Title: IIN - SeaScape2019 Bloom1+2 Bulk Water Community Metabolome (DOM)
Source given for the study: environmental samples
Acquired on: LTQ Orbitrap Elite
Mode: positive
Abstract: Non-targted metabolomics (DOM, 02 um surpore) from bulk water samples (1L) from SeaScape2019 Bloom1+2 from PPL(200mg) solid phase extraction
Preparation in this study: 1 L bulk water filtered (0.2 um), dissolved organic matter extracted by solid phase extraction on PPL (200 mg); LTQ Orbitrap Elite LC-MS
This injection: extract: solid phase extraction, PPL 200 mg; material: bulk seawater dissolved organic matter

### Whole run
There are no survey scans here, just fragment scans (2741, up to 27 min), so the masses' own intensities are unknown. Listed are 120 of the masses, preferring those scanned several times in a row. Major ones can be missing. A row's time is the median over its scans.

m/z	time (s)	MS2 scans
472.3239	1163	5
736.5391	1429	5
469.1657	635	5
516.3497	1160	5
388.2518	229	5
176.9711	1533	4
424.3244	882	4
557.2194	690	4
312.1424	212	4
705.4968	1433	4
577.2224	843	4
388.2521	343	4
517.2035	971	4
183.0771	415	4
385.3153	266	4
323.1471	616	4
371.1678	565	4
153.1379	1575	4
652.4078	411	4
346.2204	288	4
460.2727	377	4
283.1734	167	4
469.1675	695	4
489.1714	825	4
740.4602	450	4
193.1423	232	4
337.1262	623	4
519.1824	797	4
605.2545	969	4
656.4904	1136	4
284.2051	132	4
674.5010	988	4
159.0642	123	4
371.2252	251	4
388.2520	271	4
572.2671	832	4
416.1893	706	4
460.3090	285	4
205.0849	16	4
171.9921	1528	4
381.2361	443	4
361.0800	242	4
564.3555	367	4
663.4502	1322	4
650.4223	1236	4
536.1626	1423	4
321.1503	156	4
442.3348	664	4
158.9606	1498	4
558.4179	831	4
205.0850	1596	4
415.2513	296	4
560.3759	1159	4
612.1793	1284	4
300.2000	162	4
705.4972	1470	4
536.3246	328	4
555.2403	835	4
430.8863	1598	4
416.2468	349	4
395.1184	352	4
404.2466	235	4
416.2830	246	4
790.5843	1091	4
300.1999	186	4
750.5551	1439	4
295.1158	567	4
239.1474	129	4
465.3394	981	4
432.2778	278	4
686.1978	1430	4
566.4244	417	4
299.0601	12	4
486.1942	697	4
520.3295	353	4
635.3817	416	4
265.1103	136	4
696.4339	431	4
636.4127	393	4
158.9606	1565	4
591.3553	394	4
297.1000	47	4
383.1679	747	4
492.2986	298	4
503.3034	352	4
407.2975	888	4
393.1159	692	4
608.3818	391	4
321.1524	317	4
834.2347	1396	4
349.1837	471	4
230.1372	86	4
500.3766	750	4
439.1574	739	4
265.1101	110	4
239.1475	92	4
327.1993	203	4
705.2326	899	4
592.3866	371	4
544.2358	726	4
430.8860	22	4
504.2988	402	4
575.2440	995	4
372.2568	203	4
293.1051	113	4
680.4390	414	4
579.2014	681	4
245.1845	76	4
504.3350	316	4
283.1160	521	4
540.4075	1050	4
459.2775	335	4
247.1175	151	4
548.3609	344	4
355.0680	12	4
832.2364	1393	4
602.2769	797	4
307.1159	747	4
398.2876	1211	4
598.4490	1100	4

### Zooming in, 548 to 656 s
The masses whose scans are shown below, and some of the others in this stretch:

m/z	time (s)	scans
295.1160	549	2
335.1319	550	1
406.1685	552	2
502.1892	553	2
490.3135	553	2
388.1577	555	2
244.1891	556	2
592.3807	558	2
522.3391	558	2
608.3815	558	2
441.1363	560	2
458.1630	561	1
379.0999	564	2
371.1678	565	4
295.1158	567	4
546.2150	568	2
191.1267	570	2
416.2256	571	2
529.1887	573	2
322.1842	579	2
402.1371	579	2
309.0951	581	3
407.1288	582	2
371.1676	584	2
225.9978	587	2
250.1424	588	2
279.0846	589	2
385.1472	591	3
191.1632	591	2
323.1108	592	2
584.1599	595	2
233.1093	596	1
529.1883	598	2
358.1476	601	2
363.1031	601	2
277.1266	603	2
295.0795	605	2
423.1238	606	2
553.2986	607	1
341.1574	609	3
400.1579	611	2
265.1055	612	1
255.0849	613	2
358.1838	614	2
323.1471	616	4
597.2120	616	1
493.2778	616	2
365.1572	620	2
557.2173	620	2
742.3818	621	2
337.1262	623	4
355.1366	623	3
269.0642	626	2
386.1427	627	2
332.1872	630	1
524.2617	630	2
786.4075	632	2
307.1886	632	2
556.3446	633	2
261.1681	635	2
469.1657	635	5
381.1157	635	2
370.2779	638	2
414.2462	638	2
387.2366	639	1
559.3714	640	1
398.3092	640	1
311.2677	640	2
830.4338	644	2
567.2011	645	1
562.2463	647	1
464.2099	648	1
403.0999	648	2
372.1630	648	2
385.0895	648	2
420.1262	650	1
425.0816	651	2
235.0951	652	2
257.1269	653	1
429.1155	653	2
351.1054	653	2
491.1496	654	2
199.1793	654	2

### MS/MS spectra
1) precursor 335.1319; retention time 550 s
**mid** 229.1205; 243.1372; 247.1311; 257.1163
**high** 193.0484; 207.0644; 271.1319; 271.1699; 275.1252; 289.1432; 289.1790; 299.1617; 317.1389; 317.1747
Probably not a sample metabolite as such: calcium adduct ion, CaC15H25N3OS+.

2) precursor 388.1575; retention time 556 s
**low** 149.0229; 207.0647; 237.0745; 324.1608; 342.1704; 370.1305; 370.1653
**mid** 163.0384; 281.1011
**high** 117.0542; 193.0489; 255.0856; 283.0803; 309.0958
C17H26NO9+; most likely C17H22O9 as [M+NH4]+. No structure assigned. Likely class: Benzene and substituted derivatives.
Assigned peaks:
m/z 117.0542 C5H9O3+
m/z 149.0229 C8H5O3+
m/z 163.0384 C9H7O3+
m/z 193.0489 C10H9O4+
m/z 207.0647 C11H11O4+
m/z 255.0856 C12H15O6+
m/z 281.1011 C14H17O6+
m/z 283.0803 C13H15O7+
m/z 309.0958 C15H17O7+

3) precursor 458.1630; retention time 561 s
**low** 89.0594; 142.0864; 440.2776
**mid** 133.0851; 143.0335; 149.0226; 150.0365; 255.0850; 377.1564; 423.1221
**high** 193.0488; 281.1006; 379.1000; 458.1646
C20H28NO11+; most likely C20H24O11 as [M+NH4]+. No structure assigned.
Assigned peaks:
m/z 89.0594 C4H9O2+
m/z 133.0851 C6H13O3+
m/z 143.0335 C6H7O4+
m/z 149.0226 C8H5O3+
m/z 193.0488 C10H9O4+
m/z 255.0850 C12H15O6+
m/z 281.1006 C14H17O6+
m/z 379.1000 C18H19O9+
m/z 458.1646 C20H28NO11+ precursor

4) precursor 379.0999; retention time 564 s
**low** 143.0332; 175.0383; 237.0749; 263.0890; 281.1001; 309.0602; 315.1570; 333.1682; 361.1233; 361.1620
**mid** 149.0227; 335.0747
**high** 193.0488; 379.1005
Tentative composition C18H19O9+.
Assigned peaks:
m/z 149.0227 C8H5O3+
m/z 175.0383 C10H7O3+
m/z 193.0488 C10H9O4+
m/z 237.0749 C12H13O5+
m/z 335.0747 C16H15O8+
m/z 379.1005 C18H19O9+ precursor

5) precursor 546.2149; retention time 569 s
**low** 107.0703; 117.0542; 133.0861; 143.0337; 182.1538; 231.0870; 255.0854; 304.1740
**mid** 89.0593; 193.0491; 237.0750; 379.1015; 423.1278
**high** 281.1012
C24H36NO13+; most likely C24H32O13 as [M+NH4]+. No structure assigned.
Assigned peaks:
m/z 89.0593 C4H9O2+
m/z 182.1538 C11H20NO+
m/z 193.0491 C10H9O4+
m/z 237.0750 C12H13O5+
m/z 255.0854 C12H15O6+
m/z 281.1012 C14H17O6+

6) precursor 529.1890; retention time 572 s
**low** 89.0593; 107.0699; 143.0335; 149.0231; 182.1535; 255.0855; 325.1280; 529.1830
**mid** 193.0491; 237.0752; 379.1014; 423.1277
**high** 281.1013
Tentative composition C24H33O13+.
Assigned peaks:
m/z 89.0593 C4H9O2+
m/z 143.0335 C6H7O4+
m/z 193.0491 C10H9O4+
m/z 237.0752 C12H13O5+
m/z 255.0855 C12H15O6+
m/z 281.1013 C14H17O6+
m/z 379.1014 C18H19O9+
m/z 423.1277 C20H23O10+

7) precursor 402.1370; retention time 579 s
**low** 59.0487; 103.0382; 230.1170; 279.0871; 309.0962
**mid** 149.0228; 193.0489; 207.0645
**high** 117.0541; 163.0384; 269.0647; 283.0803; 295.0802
C17H24NO10+; most likely C17H20O10 as [M+NH4]+. No structure assigned.
Assigned peaks:
m/z 117.0541 C5H9O3+
m/z 149.0228 C8H5O3+
m/z 163.0384 C9H7O3+
m/z 193.0489 C10H9O4+
m/z 207.0645 C11H11O4+
m/z 269.0647 C12H13O7+
m/z 283.0803 C13H15O7+
m/z 295.0802 C14H15O7+

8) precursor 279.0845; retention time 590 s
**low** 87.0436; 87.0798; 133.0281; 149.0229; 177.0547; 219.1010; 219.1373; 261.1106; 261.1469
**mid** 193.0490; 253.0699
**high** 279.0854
Tentative composition C14H15O6+.
Assigned peaks:
m/z 87.0436 C4H7O2+
m/z 133.0281 C8H5O2+
m/z 149.0229 C8H5O3+
m/z 177.0547 C10H9O3+
m/z 193.0490 C10H9O4+
m/z 253.0699 C12H13O6+
m/z 279.0854 C14H15O6+ precursor

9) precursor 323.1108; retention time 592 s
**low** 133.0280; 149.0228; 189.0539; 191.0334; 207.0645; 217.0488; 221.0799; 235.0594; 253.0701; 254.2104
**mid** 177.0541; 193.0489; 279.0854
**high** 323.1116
Composition C16H19O7+; not identified further.
Assigned peaks:
m/z 133.0280 C8H5O2+
m/z 149.0228 C8H5O3+
m/z 177.0541 C10H9O3+
m/z 189.0539 C11H9O3+
m/z 191.0334 C10H7O4+
m/z 193.0489 C10H9O4+
m/z 207.0645 C11H11O4+
m/z 217.0488 C12H9O4+
m/z 221.0799 C12H13O4+
m/z 235.0594 C12H11O5+
m/z 253.0701 C12H13O6+
m/z 279.0854 C14H15O6+
m/z 323.1116 C16H19O7+ precursor

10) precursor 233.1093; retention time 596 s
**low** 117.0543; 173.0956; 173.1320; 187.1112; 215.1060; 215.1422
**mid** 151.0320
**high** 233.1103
C13H17N2S+; most likely C13H16N2S as [M+H]+. No structure assigned.
Candidates for C13H16N2S [M+H]+, with the chance of each:
N-Cyclohexyl-1,3-benzothiazol-2-amine, c1ccc2sc(NC3CCCCC3)nc2c1, p=0.33
not listed, p=0.67
Assigned peaks:
m/z 151.0320 C7H7N2S+
m/z 233.1103 C13H17N2S+ precursor

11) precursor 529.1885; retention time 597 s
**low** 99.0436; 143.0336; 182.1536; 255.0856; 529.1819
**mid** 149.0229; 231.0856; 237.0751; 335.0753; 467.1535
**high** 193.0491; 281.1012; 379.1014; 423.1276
Tentative composition C24H33O13+.
Assigned peaks:
m/z 99.0436 C5H7O2+
m/z 143.0336 C6H7O4+
m/z 149.0229 C8H5O3+
m/z 193.0491 C10H9O4+
m/z 231.0856 C10H15O6+
m/z 237.0751 C12H13O5+
m/z 255.0856 C12H15O6+
m/z 281.1012 C14H17O6+
m/z 335.0753 C16H15O8+
m/z 379.1014 C18H19O9+
m/z 423.1276 C20H23O10+
m/z 467.1535 C22H27O11+

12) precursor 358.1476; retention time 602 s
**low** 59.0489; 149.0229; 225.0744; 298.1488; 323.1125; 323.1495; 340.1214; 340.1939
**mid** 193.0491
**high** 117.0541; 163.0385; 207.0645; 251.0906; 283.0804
C16H24NO8+; most likely C16H20O8 as [M+NH4]+. No structure assigned. Likely class: Benzene and substituted derivatives.
Assigned peaks:
m/z 117.0541 C5H9O3+
m/z 149.0229 C8H5O3+
m/z 163.0385 C9H7O3+
m/z 193.0491 C10H9O4+
m/z 207.0645 C11H11O4+
m/z 225.0744 C11H13O5+
m/z 251.0906 C13H15O5+
m/z 283.0804 C13H15O7+

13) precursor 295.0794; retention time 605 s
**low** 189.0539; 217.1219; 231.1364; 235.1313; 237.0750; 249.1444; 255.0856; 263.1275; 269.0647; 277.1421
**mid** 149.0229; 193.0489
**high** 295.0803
Level 4: C14H15O7+.
Assigned peaks:
m/z 149.0229 C8H5O3+
m/z 189.0539 C11H9O3+
m/z 193.0489 C10H9O4+
m/z 237.0750 C12H13O5+
m/z 269.0647 C12H13O7+
m/z 295.0803 C14H15O7+ precursor

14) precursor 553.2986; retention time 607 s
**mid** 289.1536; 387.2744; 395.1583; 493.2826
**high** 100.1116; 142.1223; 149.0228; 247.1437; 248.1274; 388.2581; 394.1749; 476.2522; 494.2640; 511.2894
C30H41N4O6+; most likely C30H40N4O6 as [M+H]+. No structure assigned.
Assigned peaks:
m/z 100.1116 C6H14N+
m/z 142.1223 C8H16NO+
m/z 149.0228 C8H5O3+
m/z 247.1437 C14H19N2O2+
m/z 248.1274 C14H18NO3+
m/z 289.1536 C16H21N2O3+
m/z 387.2744 C22H35N4O2+
m/z 388.2581 C22H34N3O3+
m/z 394.1749 C22H24N3O4+
m/z 395.1583 C22H23N2O5+
m/z 476.2522 C28H34N3O4+
m/z 494.2640 C28H36N3O5+
m/z 511.2894 C28H39N4O5+

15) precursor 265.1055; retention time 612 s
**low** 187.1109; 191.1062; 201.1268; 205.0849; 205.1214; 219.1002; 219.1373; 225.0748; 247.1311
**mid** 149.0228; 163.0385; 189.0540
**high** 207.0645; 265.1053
Composition C14H17O5+; not identified further.
Assigned peaks:
m/z 149.0228 C8H5O3+
m/z 163.0385 C9H7O3+
m/z 189.0540 C11H9O3+
m/z 207.0645 C11H11O4+
m/z 225.0748 C11H13O5+
m/z 265.1053 C14H17O5+ precursor

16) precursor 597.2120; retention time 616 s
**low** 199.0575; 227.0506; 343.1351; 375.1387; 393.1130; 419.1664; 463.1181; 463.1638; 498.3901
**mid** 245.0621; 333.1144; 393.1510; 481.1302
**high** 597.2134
C26H38NaO14+; most likely C26H38O14 as [M+Na]+. No structure assigned.
Assigned peaks:
m/z 199.0575 C7H12NaO5+
m/z 245.0621 C8H14NaO7+
m/z 333.1144 C12H22NaO9+
m/z 343.1351 C14H24NaO8+
m/z 375.1387 C18H24NaO7+
m/z 393.1130 C17H22NaO9+
m/z 393.1510 C18H26NaO8+
m/z 419.1664 C20H28NaO8+
m/z 463.1181 C20H24NaO11+
m/z 481.1302 C20H26NaO12+
m/z 597.2134 C26H38NaO14+ precursor

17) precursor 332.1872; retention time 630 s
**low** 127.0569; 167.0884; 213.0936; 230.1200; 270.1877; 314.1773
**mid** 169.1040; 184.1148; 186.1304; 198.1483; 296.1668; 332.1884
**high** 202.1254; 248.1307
C16H30NO4S+; most likely C16H29NO4S as [M+H]+. No structure assigned.
Assigned peaks:
m/z 127.0569 C7H11S+
m/z 167.0884 C10H15S+
m/z 169.1040 C10H17S+
m/z 184.1148 C10H18NS+
m/z 186.1304 C10H20NS+
m/z 198.1483 C11H20NO2+
m/z 202.1254 C10H20NOS+
m/z 213.0936 C11H17O2S+
m/z 230.1200 C11H20NO2S+
m/z 248.1307 C11H22NO3S+
m/z 270.1877 C15H28NOS+
m/z 296.1668 C16H26NO2S+
m/z 314.1773 C16H28NO3S+
m/z 332.1884 C16H30NO4S+ precursor

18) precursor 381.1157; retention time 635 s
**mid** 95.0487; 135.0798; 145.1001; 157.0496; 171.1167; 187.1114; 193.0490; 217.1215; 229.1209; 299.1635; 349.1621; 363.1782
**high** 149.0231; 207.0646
Tentative composition C18H21O9+.
Assigned peaks:
m/z 95.0487 C6H7O+
m/z 135.0798 C9H11O+
m/z 145.1001 C11H13+
m/z 149.0231 C8H5O3+
m/z 157.0496 C7H9O4+
m/z 171.1167 C13H15+
m/z 187.1114 C13H15O+
m/z 193.0490 C10H9O4+
m/z 207.0646 C11H11O4+
m/z 217.1215 C14H17O2+
m/z 229.1209 C15H17O2+

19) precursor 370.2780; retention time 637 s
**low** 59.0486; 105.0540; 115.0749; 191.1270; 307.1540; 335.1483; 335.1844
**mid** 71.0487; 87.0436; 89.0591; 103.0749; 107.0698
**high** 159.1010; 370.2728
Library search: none. No confident formula. Low-mass fragments fit 159.1010 C8H15O3+, 115.0749 C6H11O2+, 107.0698 C4H11O3+, 105.0540 C4H9O3+, 103.0749 C5H11O2+, 89.0591 C4H9O2+, 87.0436 C4H7O2+, 71.0487 C4H7O+, 59.0486 C3H7O+.

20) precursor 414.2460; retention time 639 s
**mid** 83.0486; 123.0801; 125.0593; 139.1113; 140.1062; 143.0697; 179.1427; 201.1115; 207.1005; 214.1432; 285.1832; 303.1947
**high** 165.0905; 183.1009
C21H36NO7+; most likely C21H35NO7 as [M+H]+. No structure assigned.
Assigned peaks:
m/z 83.0486 C5H7O+
m/z 123.0801 C8H11O+
m/z 125.0593 C7H9O2+
m/z 139.1113 C9H15O+
m/z 140.1062 C8H14NO+
m/z 143.0697 C7H11O3+
m/z 165.0905 C10H13O2+
m/z 179.1427 C12H19O+
m/z 183.1009 C10H15O3+
m/z 201.1115 C10H17O4+
m/z 207.1005 C12H15O3+
m/z 214.1432 C11H20NO3+
m/z 285.1832 C19H25O2+
m/z 303.1947 C19H27O3+

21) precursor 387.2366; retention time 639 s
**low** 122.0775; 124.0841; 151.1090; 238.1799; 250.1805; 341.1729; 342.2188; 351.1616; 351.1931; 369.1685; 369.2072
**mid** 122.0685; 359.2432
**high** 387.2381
Tentative composition C21H31N4O3+.
Assigned peaks:
m/z 359.2432 C20H31N4O2+
m/z 387.2381 C21H31N4O3+ precursor

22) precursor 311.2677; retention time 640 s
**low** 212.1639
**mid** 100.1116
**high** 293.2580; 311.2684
[M+H]+ of C18H34N2O2; best candidate, uncertain: 1,8-diazacycloicosane-9,20-dione, O=C1CCCCCCCCCCC(=O)NCCCCCCN1.
Candidates for C18H34N2O2 [M+H]+, with the chance of each:
1,8-diazacycloicosane-9,20-dione, O=C1CCCCCCCCCCC(=O)NCCCCCCN1, p=0.52
not listed, p=0.48
Assigned peaks:
m/z 100.1116 C6H14N+
m/z 212.1639 C12H22NO2+
m/z 293.2580 C18H33N2O+
m/z 311.2684 C18H35N2O2+ precursor

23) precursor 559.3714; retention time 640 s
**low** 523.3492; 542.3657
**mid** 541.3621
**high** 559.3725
Tentative composition C32H51N2O6+.
Candidates for C32H50N2O6 [M+H]+, with the chance of each:
CC1CC(C)CC(C)C(O)C(C#N)=CC=CCC(C2CCCC2C(=O)N2CCOCC2)OC(=O)CC(O)C(C)C1, p=0.12
CC1(C)CC(C(CC(=O)O)NC(=O)CON=C2C=C3CCC4C(CCC5(C)C4CCC5(C)O)C3(C)CC2)CCO1, p=0.04
not listed, p=0.84
Assigned peaks:
m/z 541.3621 C32H49N2O5+
m/z 559.3725 C32H51N2O6+ precursor

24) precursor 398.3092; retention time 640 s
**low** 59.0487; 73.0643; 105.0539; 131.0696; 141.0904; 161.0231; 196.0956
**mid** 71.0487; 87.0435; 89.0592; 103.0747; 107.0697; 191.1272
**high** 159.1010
Tentative composition C19H44NO7+.
Assigned peaks:
m/z 71.0487 C4H7O+
m/z 87.0435 C4H7O2+
m/z 89.0592 C4H9O2+
m/z 103.0747 C5H11O2+
m/z 105.0539 C4H9O3+
m/z 107.0697 C4H11O3+
m/z 131.0696 C6H11O3+
m/z 159.1010 C8H15O3+
m/z 191.1272 C9H19O4+

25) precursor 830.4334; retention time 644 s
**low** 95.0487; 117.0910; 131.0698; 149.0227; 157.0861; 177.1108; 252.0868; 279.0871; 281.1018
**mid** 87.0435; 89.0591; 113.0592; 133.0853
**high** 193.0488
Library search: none. No confident formula. Low-mass fragments fit 133.0853 C6H13O3+, 131.0698 C6H11O3+, 113.0592 C6H9O2+, 89.0591 C4H9O2+, 87.0435 C4H7O2+. Possible markers: 133.0853 (polyethylene glycol unit), 89.0591 (polyethylene glycol unit).

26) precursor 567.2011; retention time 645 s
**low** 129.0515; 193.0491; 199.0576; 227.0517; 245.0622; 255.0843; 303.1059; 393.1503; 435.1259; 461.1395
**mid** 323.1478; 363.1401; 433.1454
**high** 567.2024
C25H36NaO13+; most likely C25H36O13 as [M+Na]+. No structure assigned.
Assigned peaks:
m/z 129.0515 C4H10NaO3+
m/z 193.0491 C10H9O4+
m/z 199.0576 C7H12NaO5+
m/z 227.0517 C8H12NaO6+
m/z 245.0622 C8H14NaO7+
m/z 303.1059 C13H19O8+
m/z 323.1478 C17H23O6+
m/z 363.1401 C17H24NaO7+
m/z 393.1503 C18H26NaO8+
m/z 433.1454 C20H26NaO9+
m/z 435.1259 C19H24NaO10+
m/z 461.1395 C21H26NaO10+
m/z 567.2024 C25H36NaO13+ precursor

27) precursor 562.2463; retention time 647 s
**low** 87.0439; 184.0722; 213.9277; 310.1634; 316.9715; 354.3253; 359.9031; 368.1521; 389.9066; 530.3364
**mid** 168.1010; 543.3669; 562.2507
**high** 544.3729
Appears at about the same time as scan 26, and the two masses fit one molecule, C25H36O13, as [M+Na]+ there and [M+NH4]+ here. So this ion is probably C25H40NO13+.

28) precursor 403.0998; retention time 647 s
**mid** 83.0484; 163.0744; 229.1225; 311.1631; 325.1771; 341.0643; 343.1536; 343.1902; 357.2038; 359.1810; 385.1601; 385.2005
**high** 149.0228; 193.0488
C20H19O9+; most likely C20H18O9 as [M+H]+. No structure assigned.

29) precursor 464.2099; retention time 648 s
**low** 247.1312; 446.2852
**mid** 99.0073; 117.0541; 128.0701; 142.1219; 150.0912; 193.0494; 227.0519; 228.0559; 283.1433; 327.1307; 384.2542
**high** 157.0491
Composition C20H34NO11+; not identified further. Likely class: Carboxylic acids and derivatives. Another ion of the same compound would help confirm this.
Assigned peaks:
m/z 99.0073 C4H3O3+
m/z 117.0541 C5H9O3+
m/z 150.0912 C9H12NO+
m/z 157.0491 C7H9O4+
m/z 193.0494 C10H9O4+
m/z 247.1312 C15H19O3+
m/z 327.1307 C15H21NO7+•

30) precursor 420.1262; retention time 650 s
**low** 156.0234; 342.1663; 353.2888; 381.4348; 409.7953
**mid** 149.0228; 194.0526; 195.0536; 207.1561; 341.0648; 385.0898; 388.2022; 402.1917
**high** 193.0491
Comes out with scan 28, and together they fit one molecule, C20H18O9, as [M+H]+ there and [M+NH4]+ here. The ion is then C20H22NO9+.
Assigned peaks:
m/z 149.0228 C8H5O3+
m/z 193.0491 C10H9O4+
m/z 341.0648 C18H13O7+
m/z 385.0898 C20H17O8+

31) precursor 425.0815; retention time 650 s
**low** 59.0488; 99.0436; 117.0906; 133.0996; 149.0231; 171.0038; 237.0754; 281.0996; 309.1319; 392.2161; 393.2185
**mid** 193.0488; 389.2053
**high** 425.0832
Elutes with scan 28, and the two masses fit one molecule, C20H18O9, as [M+H]+ there and [M+Na]+ here. So this ion is probably C20H18NaO9+.

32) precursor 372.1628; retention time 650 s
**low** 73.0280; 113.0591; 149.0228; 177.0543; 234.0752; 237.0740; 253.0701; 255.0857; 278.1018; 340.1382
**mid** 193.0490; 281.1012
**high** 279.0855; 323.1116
C17H26NO8+; most likely C17H22O8 as [M+NH4]+. No structure assigned.
Assigned peaks:
m/z 193.0490 C10H9O4+
m/z 253.0701 C12H13O6+
m/z 255.0857 C12H15O6+
m/z 279.0855 C14H15O6+
m/z 281.1012 C14H17O6+
m/z 323.1116 C16H19O7+
m/z 340.1382 C16H22NO7+

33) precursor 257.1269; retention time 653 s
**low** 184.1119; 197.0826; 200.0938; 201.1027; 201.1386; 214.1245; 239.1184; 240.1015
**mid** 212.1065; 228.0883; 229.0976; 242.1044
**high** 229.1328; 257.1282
Composition C15H17N2O2+; not identified further.
Assigned peaks:
m/z 184.1119 C13H14N+
m/z 212.1065 C14H14NO+
m/z 228.0883 C13H12N2O2+•
m/z 229.1328 C14H17N2O+
m/z 240.1015 C15H14NO2+
m/z 242.1044 C14H14N2O2+•
m/z 257.1282 C15H17N2O2+ precursor

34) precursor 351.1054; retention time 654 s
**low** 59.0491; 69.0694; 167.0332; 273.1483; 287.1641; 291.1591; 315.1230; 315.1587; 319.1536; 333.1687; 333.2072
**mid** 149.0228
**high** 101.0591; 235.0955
Tentative composition C17H19O8+.
Assigned peaks:
m/z 69.0694 C5H9+
m/z 101.0591 C5H9O2+
m/z 149.0228 C8H5O3+
m/z 235.0955 C13H15O4+

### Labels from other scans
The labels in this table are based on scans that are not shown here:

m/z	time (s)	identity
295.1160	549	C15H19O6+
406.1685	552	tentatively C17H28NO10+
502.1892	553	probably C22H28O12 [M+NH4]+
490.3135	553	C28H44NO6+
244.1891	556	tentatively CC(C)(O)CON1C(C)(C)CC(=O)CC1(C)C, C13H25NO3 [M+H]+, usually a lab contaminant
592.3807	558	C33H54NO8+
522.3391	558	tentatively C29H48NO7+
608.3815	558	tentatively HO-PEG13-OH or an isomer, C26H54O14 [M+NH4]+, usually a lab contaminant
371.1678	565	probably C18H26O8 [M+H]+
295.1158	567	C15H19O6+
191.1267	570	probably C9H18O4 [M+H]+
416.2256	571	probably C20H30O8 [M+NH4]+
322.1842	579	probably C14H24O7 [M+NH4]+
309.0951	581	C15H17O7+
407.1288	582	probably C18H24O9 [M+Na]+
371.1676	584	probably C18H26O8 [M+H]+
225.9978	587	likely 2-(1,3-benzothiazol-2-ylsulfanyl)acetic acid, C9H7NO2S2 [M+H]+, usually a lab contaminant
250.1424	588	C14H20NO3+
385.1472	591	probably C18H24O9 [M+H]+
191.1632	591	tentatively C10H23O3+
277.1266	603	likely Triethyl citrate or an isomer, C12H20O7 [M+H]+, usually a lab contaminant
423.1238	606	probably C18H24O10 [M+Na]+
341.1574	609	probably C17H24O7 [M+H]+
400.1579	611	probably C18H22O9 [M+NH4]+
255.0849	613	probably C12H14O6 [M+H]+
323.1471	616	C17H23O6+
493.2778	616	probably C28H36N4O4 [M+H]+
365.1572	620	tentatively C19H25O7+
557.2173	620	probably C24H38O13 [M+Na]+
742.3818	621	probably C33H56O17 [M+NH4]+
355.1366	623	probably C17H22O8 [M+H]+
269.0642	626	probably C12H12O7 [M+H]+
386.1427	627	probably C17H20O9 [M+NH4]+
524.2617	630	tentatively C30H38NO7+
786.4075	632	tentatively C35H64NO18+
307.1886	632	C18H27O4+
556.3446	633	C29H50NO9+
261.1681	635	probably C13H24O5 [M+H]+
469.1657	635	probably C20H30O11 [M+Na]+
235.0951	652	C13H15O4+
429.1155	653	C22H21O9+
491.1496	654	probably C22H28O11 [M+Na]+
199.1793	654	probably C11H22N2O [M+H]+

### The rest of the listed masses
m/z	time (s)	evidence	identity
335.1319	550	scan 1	probably a calcium adduct ion
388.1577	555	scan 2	probably C17H22O9 [M+NH4]+
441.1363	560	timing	probably [M+H]+ of the molecule that gives 458.1630 (C20H24O11)
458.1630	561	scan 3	probably C20H24O11 [M+NH4]+
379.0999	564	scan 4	tentatively C18H19O9+
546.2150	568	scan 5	probably C24H32O13 [M+NH4]+
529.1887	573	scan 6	tentatively C24H33O13+
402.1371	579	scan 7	probably C17H20O10 [M+NH4]+
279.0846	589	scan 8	tentatively C14H15O6+
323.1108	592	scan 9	C16H19O7+
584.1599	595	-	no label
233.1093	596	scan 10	probably C13H16N2S [M+H]+
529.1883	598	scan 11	tentatively C24H33O13+
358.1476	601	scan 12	probably C16H20O8 [M+NH4]+
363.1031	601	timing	probably [M+Na]+ of the molecule that gives 358.1476 (C16H20O8)
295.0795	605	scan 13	C14H15O7+
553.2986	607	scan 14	probably C30H40N4O6 [M+H]+
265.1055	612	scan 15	C14H17O5+
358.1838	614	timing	probably [M+NH4]+ of the molecule that gives 341.1574 (C17H24O7)
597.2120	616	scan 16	probably C26H38O14 [M+Na]+
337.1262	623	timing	probably [M+H-H2O]+ of the molecule that gives 355.1366 (C17H22O8)
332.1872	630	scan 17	probably C16H29NO4S [M+H]+
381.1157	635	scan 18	tentatively C18H21O9+
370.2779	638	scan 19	no label
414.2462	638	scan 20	probably C21H35NO7 [M+H]+
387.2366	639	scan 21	tentatively C21H31N4O3+
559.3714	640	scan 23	tentatively C32H51N2O6+
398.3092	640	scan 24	tentatively C19H44NO7+
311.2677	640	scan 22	tentatively 1,8-diazacycloicosane-9,20-dione, C18H34N2O2 [M+H]+, usually a lab contaminant
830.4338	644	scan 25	no label
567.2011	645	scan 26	probably C25H36O13 [M+Na]+
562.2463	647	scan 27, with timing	probably [M+NH4]+ of the molecule that gives 567.2011 (C25H36O13)
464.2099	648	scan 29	probably C20H34NO11+
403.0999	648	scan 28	probably C20H18O9 [M+H]+
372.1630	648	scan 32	probably C17H22O8 [M+NH4]+
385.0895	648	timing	probably [M+H-H2O]+ of the molecule that gives 403.0999 (C20H18O9)
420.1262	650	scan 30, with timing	probably [M+NH4]+ of the molecule that gives 403.0999 (C20H18O9)
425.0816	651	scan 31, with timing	probably [M+Na]+ of the molecule that gives 403.0999 (C20H18O9)
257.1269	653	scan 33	C15H17N2O2+
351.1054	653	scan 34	tentatively C17H19O8+

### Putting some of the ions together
- At 561 s, 2 masses probably come from one molecule, C20H24O11: 458.1630 [M+NH4]+ and 441.1363 [M+H]+.
- At 601 s, 2 masses probably come from one molecule, C16H20O8: 358.1476 [M+NH4]+ and 363.1031 [M+Na]+.
- At 609 s, 2 masses probably come from one molecule, C17H24O7: 341.1574 [M+H]+ and 358.1838 [M+NH4]+.
- At 623 s, 2 masses probably come from one molecule, C17H22O8: 355.1366 [M+H]+ and 337.1262 [M+H-H2O]+.
- At 645 s, 2 masses probably come from one molecule, C25H36O13: 567.2011 [M+Na]+ and 562.2463 [M+NH4]+.
- At 648 s, 4 masses probably come from one molecule, C20H18O9: 403.0999 [M+H]+, 425.0816 [M+Na]+, 420.1262 [M+NH4]+ and 385.0895 [M+H-H2O]+.